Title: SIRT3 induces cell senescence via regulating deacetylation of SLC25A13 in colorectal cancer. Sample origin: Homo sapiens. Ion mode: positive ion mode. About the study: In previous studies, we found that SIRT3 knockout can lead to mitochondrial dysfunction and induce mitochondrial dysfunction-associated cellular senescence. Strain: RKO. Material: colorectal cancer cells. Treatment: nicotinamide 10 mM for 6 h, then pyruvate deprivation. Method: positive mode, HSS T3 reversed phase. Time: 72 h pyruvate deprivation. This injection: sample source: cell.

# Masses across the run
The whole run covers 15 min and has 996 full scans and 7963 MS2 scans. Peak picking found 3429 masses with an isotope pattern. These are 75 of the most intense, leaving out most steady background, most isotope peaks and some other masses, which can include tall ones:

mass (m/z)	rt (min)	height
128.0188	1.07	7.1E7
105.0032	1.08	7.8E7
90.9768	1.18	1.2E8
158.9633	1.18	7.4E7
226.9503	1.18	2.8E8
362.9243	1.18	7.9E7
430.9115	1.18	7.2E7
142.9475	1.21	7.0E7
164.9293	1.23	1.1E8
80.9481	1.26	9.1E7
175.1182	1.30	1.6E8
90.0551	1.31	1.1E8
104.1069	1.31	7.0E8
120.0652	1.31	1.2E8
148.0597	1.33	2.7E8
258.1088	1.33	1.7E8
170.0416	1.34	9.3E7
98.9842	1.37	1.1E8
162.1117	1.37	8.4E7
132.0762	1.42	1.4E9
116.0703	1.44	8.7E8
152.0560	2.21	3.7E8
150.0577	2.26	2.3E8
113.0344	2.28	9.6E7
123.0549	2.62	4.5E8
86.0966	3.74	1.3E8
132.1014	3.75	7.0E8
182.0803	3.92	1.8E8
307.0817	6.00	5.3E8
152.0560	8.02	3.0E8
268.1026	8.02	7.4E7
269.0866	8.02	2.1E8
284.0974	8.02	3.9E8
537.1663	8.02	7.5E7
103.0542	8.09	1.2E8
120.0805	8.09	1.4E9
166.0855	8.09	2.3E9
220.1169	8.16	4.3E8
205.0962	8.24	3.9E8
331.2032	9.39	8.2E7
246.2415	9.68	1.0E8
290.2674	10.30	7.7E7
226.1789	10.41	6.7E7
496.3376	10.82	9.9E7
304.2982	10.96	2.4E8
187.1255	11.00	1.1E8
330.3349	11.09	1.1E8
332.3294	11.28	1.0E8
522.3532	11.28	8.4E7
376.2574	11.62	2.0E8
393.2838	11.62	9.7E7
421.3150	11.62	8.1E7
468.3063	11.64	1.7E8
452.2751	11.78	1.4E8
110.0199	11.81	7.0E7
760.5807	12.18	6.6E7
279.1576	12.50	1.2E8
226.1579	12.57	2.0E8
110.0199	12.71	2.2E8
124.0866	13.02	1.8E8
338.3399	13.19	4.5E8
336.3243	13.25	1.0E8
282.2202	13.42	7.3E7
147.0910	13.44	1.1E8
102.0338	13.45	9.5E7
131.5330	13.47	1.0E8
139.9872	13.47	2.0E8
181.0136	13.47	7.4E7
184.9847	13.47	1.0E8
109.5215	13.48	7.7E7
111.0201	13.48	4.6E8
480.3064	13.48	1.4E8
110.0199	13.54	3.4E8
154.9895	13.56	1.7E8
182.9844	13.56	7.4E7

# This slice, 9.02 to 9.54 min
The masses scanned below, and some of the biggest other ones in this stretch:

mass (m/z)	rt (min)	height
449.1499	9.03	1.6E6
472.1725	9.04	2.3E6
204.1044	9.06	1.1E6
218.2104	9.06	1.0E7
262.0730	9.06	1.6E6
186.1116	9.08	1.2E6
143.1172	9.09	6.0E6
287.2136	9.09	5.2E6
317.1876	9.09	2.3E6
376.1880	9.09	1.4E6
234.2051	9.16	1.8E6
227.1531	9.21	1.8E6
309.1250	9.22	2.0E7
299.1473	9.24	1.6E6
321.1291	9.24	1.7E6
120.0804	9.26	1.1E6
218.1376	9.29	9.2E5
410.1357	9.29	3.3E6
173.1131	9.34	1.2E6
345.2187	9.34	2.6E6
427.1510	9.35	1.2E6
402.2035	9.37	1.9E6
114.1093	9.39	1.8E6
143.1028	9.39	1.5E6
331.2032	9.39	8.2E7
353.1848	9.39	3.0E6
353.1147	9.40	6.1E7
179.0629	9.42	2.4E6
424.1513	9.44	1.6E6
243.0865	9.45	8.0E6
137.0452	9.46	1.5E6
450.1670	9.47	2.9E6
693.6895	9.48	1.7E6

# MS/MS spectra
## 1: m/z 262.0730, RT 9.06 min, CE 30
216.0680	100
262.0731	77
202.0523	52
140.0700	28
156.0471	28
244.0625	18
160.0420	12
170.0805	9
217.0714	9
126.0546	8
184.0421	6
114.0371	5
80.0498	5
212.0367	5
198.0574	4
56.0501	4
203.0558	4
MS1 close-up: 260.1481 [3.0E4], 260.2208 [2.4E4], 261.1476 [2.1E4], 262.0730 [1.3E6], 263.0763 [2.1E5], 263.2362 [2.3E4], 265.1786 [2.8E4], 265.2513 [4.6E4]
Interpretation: Likely formula C10H15NO5S ([M+H]+, ion C10H16NO5S+).
Assigned peaks: 80.0498 C5H6N+ (C5H10O5S lost) | 114.0371 C5H8NS+ (C5H8O5 lost) | 126.0546 C6H8NO2+ (C4H8O3S lost) | 140.0700 C7H10NO2+ (C3H6O3S lost) | 156.0471 C7H10NOS+ (C3H6O4 lost) | 160.0420 C6H10NO2S+ (C4H6O3 lost) | 170.0805 C8H12NO3+ (C2H4O2S lost) | 184.0421 C8H10NO2S+ (C2H6O3 lost) | 198.0574 C9H12NO2S+ (CH2O2 + H2O lost) | 202.0523 C8H12NO3S+ (C2H4O2 lost) | 212.0367 C9H10NO3S+ | 216.0680 C9H14NO3S+ (CH2O2 lost) | 244.0625 C10H14NO4S+ (H2O lost) | 262.0731 precursor

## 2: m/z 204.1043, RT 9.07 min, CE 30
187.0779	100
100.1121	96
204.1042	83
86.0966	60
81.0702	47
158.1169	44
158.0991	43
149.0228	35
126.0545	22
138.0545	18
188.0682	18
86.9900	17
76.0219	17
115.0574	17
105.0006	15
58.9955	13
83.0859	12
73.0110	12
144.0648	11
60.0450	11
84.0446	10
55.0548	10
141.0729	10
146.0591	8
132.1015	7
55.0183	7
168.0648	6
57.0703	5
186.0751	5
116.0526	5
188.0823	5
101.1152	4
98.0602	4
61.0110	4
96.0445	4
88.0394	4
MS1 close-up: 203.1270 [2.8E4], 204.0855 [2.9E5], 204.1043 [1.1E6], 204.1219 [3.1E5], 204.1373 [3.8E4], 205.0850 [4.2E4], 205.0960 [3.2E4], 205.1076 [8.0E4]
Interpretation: Likely formula C9H17NO2S ([M+H]+, ion C9H18NO2S+). Class: Carboxylic acids and derivatives.
Possible structures for C9H17NO2S [M+H]+ (probability): 37% 2-pentyl-1,3-thiazolidine-4-carboxylic acid, CCCCCC1NC(C(=O)O)CS1 | 6% 2-pentan-2-yl-1,3-thiazolidine-4-carboxylic acid, CCCC(C)C1NC(C(=O)O)CS1 | 3% CC(C)CCC1NC(C(=O)O)CS1 (in silico) | 54% something else
Assigned peaks: 55.0183 C3H3O+ (C6H15NOS lost) | 55.0548 C4H7+ (C5H11NO2S lost) | 57.0703 C4H9+ (C5H9NO2S lost) | 58.9955 C2H3S+ (C7H15NO2 lost) | 60.0450 C2H6NO+ (C7H12OS lost) | 61.0110 C2H5S+ (C7H13NO2 lost) | 73.0110 C3H5S+ (C6H13NO2 lost) | 76.0219 C2H6NS+ (C7H12O2 lost) | 81.0702 C6H9+ (C3H9NO2S lost) | 83.0859 C6H11+ (C3H7NO2S lost) | 84.0446 C4H6NO+ (C5H12OS lost) | 86.0966 C5H12N+ (C4H6O2S lost) | 86.9900 C3H3OS+ (C6H15NO lost) | 98.0602 C5H8NO+ (C4H10OS lost) | 100.1121 C6H14N+ (C3H4O2S lost) | 105.0006 C3H5O2S+ (C6H13N lost) | 115.0574 C6H11S+ (C3H7NO2 lost) | 116.0526 C5H10NS+ (C4H8O2 lost) | 126.0545 C6H8NO2+ | 132.1015 C6H14NO2+ (C3H4S lost) | 141.0729 C8H13S+ (CH5NO2 lost) | 158.0991 C8H16NS+ (CH2O2 lost) | 158.1169 C8H16NO2+ (CH2S lost) | 187.0779 C9H15O2S+ (NH3 lost) | 204.1042 precursor

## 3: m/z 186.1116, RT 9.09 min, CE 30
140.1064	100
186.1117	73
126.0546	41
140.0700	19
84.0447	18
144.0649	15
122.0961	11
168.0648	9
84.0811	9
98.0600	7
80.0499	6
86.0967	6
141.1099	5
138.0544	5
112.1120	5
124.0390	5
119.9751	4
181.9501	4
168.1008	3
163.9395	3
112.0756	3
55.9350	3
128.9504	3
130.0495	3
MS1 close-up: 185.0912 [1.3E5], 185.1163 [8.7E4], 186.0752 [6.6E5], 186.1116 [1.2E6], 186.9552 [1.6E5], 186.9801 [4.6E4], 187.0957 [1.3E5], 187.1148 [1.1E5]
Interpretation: The ion is C9H16NO3+.
Assigned peaks: 80.0499 C5H6N+ (C4H10O3 lost) | 84.0447 C4H6NO+ (C5H10O2 lost) | 84.0811 C5H10N+ (C4H6O3 lost) | 86.0967 C5H12N+ (C4H4O3 lost) | 98.0600 C5H8NO+ (C4H8O2 lost) | 112.1120 C7H14N+ (C2H2O3 lost) | 122.0961 C8H12N+ (CH2O2 + H2O lost) | 124.0390 C6H6NO2+ | 126.0546 C6H8NO2+ (C3H8O lost) | 138.0544 C7H8NO2+ | 140.0700 C7H10NO2+ (C2H6O lost) | 140.1064 C8H14NO+ (CH2O2 lost) | 144.0649 C6H10NO3+ (C3H6 lost) | 186.1117 precursor

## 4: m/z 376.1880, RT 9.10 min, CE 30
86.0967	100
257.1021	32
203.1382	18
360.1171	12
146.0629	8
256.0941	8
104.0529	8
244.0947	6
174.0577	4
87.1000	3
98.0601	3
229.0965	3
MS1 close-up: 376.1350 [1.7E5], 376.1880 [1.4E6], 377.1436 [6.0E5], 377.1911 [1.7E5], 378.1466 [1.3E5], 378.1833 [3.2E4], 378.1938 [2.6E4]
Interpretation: Likely formula C16H29N3O5S ([M+H]+, ion C16H30N3O5S+).
Possible structures for C16H29N3O5S [M+H]+ (probability): 10% CSCCC(NC(C)=O)C(=O)NC(CC(C)C)C(=O)NC(C)C(=O)O (in silico) | 4% COC(=O)CNC(=O)C(CC(C)C)NC(=O)C(CCSC)NC(C)=O (in silico) | 86% something else
Assigned peaks: 86.0967 C5H12N+ | 104.0529 C4H10NS+ | 146.0629 C6H12NOS+ | 174.0577 C7H12NO2S+ | 203.1382 C9H19N2O3+ (C7H11NO2S lost)

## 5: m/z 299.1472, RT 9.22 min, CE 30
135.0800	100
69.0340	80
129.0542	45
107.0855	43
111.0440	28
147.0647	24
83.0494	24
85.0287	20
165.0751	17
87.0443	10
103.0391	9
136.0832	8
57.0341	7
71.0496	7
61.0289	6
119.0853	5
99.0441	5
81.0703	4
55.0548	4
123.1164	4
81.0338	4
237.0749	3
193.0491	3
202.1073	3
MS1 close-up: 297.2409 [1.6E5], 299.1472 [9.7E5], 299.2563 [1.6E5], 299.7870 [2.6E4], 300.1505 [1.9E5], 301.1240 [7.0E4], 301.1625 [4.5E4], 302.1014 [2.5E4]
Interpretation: Likely formula C15H22O6 ([M+H]+, ion C15H23O6+).
Possible structures for C15H22O6 [M+H]+ (probability): 14% Cc1ccc(C2OCC(O)C(C(O)C(O)CO)O2)cc1C | 11% Cc1ccc(C2OC(CO)C(O)C(C(O)CO)O2)cc1C | 5% Cc1ccc(C2OCC(O)C(C(O)C(O)CO)O2)c(C)c1 | 70% something else
Assigned peaks: 55.0548 C4H7+ | 57.0341 C3H5O+ | 61.0289 C2H5O2+ | 69.0340 C4H5O+ | 71.0496 C4H7O+ | 81.0703 C6H9+ | 83.0494 C5H7O+ | 85.0287 C4H5O2+ | 87.0443 C4H7O2+ | 99.0441 C5H7O2+ | 103.0391 C4H7O3+ (C11H16O3 lost) | 107.0855 C8H11+ (C7H12O6 lost) | 111.0440 C6H7O2+ (C9H16O4 lost) | 119.0853 C9H11+ (C6H12O6 lost) | 123.1164 C9H15+ (C6H8O6 lost) | 129.0542 C6H9O3+ (C9H14O3 lost) | 135.0800 C9H11O+ (C6H12O5 lost) | 147.0647 C6H11O4+ (C9H12O2 lost) | 165.0751 C6H13O5+ (C9H10O lost)

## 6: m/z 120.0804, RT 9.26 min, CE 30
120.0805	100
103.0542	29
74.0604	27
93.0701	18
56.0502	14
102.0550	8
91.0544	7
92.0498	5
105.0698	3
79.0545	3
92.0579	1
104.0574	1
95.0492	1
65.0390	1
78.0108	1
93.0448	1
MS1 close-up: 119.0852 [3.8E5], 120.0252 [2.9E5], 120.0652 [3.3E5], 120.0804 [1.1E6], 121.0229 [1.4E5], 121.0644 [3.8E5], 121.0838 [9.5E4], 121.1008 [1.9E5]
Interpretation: The ion is C8H10N+. Possibly formed in the source.
Assigned peaks: 56.0502 C3H6N+ (C5H4 lost) | 79.0545 C6H7+ (C2H3N lost) | 91.0544 C7H7+ (CH3N lost) | 92.0498 C6H6N+ (C2H4 lost) | 93.0701 C7H9+ (HCN lost) | 103.0542 C8H7+ (NH3 lost) | 120.0805 precursor

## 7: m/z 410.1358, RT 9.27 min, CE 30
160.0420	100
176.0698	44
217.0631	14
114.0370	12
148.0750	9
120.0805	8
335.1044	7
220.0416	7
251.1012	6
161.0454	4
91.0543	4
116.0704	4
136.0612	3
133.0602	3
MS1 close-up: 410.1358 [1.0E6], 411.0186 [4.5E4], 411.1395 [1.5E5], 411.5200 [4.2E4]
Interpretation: Likely formula C18H23N3O6S ([M+H]+, ion C18H24N3O6S+). Class: Carboxylic acids and derivatives.
Possible structures for C18H23N3O6S [M+H]+ (probability): 22% CC1(C)SC(C(NC(=O)Cc2ccccc2)C(=O)NCC(=O)O)NC1C(=O)O (in silico) | 78% something else
Assigned peaks: 91.0543 C7H7+ | 114.0370 C5H8NS+ | 120.0805 C8H10N+ | 148.0750 C9H10NO+ | 160.0420 C6H10NO2S+ | 176.0698 C10H10NO2+ | 220.0416 C11H10NO2S+ (C7H14N2O4 lost)

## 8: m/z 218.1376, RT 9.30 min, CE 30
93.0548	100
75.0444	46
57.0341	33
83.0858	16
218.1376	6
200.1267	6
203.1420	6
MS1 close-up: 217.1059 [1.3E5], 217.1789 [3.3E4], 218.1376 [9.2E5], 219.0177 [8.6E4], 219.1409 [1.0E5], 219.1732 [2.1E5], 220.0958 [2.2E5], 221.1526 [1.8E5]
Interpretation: The ion is C10H20NO4+.
Assigned peaks: 57.0341 C3H5O+ (C7H15NO3 lost) | 75.0444 C3H7O2+ (C7H13NO2 lost) | 83.0858 C6H11+ (C4H9NO4 lost) | 93.0548 C3H9O3+ (C7H11NO lost) | 218.1376 precursor

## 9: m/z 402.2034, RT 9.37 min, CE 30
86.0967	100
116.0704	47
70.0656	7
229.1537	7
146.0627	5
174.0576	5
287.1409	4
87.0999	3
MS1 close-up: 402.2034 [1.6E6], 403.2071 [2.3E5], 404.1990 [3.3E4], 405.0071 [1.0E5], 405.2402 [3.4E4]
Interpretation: Likely formula C18H31N3O5S ([M+H]+, ion C18H32N3O5S+). Class: Carboxylic acids and derivatives.
Possible structures for C18H31N3O5S [M+H]+ (probability): 20% CCC(C)C(NC(=O)C(CCSC)NC(C)=O)C(=O)N1CCCC1C(=O)O (in silico) | 3% CSCCC(NC(C)=O)C(=O)NC(CC(C)C)C(=O)N1CCCC1C(=O)O (in silico) | 77% something else
Assigned peaks: 70.0656 C4H8N+ | 86.0967 C5H12N+ | 116.0704 C5H10NO2+ | 146.0627 C6H12NOS+ | 174.0576 C7H12NO2S+ | 229.1537 C11H21N2O3+ (C7H11NO2S lost)

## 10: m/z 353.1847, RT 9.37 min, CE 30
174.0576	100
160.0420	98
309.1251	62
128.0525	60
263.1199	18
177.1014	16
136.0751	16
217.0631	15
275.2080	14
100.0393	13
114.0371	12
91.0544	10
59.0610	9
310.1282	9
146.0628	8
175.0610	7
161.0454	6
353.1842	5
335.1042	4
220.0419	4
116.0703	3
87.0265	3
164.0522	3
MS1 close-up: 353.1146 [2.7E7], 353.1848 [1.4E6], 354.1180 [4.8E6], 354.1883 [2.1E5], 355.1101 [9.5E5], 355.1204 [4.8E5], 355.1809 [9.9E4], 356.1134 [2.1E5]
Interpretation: The ion is C16H30N2NaO3S+. Class: Carboxylic acids and derivatives. Another ion of the same compound would help confirm this.
Assigned peaks: 59.0610 C2H7N2+ | 91.0544 C7H7+ | 100.0393 C4H6NO2+ | 114.0371 C5H8NS+ | 128.0525 C6H10NS+ | 136.0751 C8H10NO+ | 146.0628 C6H12NOS+ | 160.0420 C6H10NO2S+ (C10H20NNaO lost) | 174.0576 C7H12NO2S+ (C9H18NNaO lost) | 177.1014 C10H13N2O+ | 217.0631 C8H13N2O3S+ (C8H17Na lost) | 353.1842 precursor

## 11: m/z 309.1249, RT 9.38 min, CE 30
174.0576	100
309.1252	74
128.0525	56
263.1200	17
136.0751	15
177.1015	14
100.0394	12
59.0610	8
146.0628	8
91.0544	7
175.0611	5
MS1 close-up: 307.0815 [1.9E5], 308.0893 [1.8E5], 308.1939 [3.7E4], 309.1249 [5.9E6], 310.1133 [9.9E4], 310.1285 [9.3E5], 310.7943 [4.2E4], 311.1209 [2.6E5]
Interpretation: The ion is C15H21N2O3S+. Class: Carboxylic acids and derivatives.
Assigned peaks: 59.0610 C2H7N2+ | 91.0544 C7H7+ | 100.0394 C4H6NO2+ | 128.0525 C6H10NS+ (C9H11NO3 lost) | 136.0751 C8H10NO+ (C7H11NO2S lost) | 146.0628 C6H12NOS+ (C9H9NO2 lost) | 174.0576 C7H12NO2S+ (C8H9NO lost) | 177.1015 C10H13N2O+ (C5H8O2S lost) | 263.1200 C14H19N2OS+ (CH2O2 lost) | 309.1252 precursor

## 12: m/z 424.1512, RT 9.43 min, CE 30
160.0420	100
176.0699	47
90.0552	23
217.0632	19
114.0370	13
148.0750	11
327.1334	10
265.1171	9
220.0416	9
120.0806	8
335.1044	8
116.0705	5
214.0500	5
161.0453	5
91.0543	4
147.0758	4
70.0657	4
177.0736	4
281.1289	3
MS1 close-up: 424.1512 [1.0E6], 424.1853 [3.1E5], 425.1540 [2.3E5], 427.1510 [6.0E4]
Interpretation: Ion formula probably C19H26N3O6S+.
Assigned peaks: 90.0552 C3H8NO2+ | 91.0543 C7H7+ | 114.0370 C5H8NS+ | 116.0705 C5H10NO2+ | 120.0806 C8H10N+ | 147.0758 C5H11N2O3+ | 148.0750 C9H10NO+ | 160.0420 C6H10NO2S+ | 176.0699 C10H10NO2+ | 220.0416 C11H10NO2S+ | 265.1171 C13H17N2O4+ (C6H9NO2S lost) | 327.1334 C18H19N2O4+

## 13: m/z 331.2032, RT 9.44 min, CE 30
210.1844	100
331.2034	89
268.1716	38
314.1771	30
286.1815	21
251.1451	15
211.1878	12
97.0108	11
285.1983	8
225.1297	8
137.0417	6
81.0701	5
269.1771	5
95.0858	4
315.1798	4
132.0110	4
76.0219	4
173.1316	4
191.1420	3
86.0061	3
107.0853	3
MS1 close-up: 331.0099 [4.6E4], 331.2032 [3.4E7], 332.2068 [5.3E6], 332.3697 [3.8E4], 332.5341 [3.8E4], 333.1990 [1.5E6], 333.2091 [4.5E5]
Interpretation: The ion is C16H31N2O3S+. Class: Carboxylic acids and derivatives.
Assigned peaks: 81.0701 C6H9+ | 95.0858 C7H11+ | 97.0108 C5H5S+ | 137.0417 C8H9S+ | 210.1844 C13H24NO+ (C3H7NO2S lost) | 225.1297 C13H21OS+ (C3H10N2O2 lost) | 251.1451 C15H23OS+ | 285.1983 C15H29N2OS+ (CH2O2 lost) | 314.1771 C16H28NO3S+ (NH3 lost) | 331.2034 precursor

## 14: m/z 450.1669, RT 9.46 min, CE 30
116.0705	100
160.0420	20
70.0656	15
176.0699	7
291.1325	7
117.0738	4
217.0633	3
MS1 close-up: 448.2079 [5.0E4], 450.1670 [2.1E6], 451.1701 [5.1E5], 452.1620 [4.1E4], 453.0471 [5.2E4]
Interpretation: Likely formula C21H27N3O6S ([M+H]+, ion C21H28N3O6S+).
Possible structures for C21H27N3O6S [M+H]+ (probability): 23% CC1(C)SC(C(NC(=O)Cc2ccccc2)C(=O)N2CCCC2C(=O)O)NC1C(=O)O (in silico) | 77% something else
Assigned peaks: 70.0656 C4H8N+ | 116.0705 C5H10NO2+ | 160.0420 C6H10NO2S+ | 176.0699 C10H10NO2+

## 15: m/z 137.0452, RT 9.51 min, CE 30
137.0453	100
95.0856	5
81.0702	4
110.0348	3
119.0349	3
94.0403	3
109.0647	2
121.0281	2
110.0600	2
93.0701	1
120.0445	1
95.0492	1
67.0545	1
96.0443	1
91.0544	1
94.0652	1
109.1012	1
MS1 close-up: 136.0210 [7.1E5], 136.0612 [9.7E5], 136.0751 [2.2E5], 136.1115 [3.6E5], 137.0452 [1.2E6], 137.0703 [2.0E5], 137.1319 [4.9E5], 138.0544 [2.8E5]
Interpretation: The ion is C5H5N4O+.

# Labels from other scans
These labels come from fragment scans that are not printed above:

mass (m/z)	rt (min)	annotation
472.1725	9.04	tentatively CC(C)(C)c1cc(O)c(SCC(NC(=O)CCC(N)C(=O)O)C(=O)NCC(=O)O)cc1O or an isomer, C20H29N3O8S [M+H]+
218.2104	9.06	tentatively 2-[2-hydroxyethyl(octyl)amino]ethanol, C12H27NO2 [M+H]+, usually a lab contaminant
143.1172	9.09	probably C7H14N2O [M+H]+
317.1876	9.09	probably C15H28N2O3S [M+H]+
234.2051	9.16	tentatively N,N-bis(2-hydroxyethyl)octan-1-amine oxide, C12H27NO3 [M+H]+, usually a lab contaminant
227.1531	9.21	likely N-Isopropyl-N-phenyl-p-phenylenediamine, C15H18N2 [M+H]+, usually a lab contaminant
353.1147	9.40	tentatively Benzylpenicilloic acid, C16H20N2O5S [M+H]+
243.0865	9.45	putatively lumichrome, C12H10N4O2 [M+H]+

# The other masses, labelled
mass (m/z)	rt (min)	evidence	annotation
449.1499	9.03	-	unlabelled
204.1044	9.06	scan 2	probably C9H17NO2S [M+H]+
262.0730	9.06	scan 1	probably C10H15NO5S [M+H]+
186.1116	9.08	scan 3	C9H16NO3+
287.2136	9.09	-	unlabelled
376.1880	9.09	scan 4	probably C16H29N3O5S [M+H]+
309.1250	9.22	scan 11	C15H21N2O3S+
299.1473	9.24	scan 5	probably C15H22O6 [M+H]+
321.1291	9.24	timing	probably [M+Na]+ of the molecule that gives 299.1473 (C15H22O6)
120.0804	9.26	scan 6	C8H10N+
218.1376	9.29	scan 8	C10H20NO4+
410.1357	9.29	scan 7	probably C18H23N3O6S [M+H]+
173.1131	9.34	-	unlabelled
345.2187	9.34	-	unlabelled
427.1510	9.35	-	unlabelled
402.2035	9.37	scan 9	probably C18H31N3O5S [M+H]+
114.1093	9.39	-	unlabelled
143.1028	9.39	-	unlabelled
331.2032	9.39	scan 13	C16H31N2O3S+
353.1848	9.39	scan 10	probably C16H30N2NaO3S+
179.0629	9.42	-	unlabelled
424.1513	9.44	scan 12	tentatively C19H26N3O6S+
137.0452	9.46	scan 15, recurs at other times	probably C5H5N4O+ (perhaps background, or a peak's tail)
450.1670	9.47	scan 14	probably C21H27N3O6S [M+H]+
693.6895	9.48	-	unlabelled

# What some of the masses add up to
- At 9.24 min, 2 masses probably come from one molecule, C15H22O6: 299.1473 [M+H]+ and 321.1291 [M+Na]+.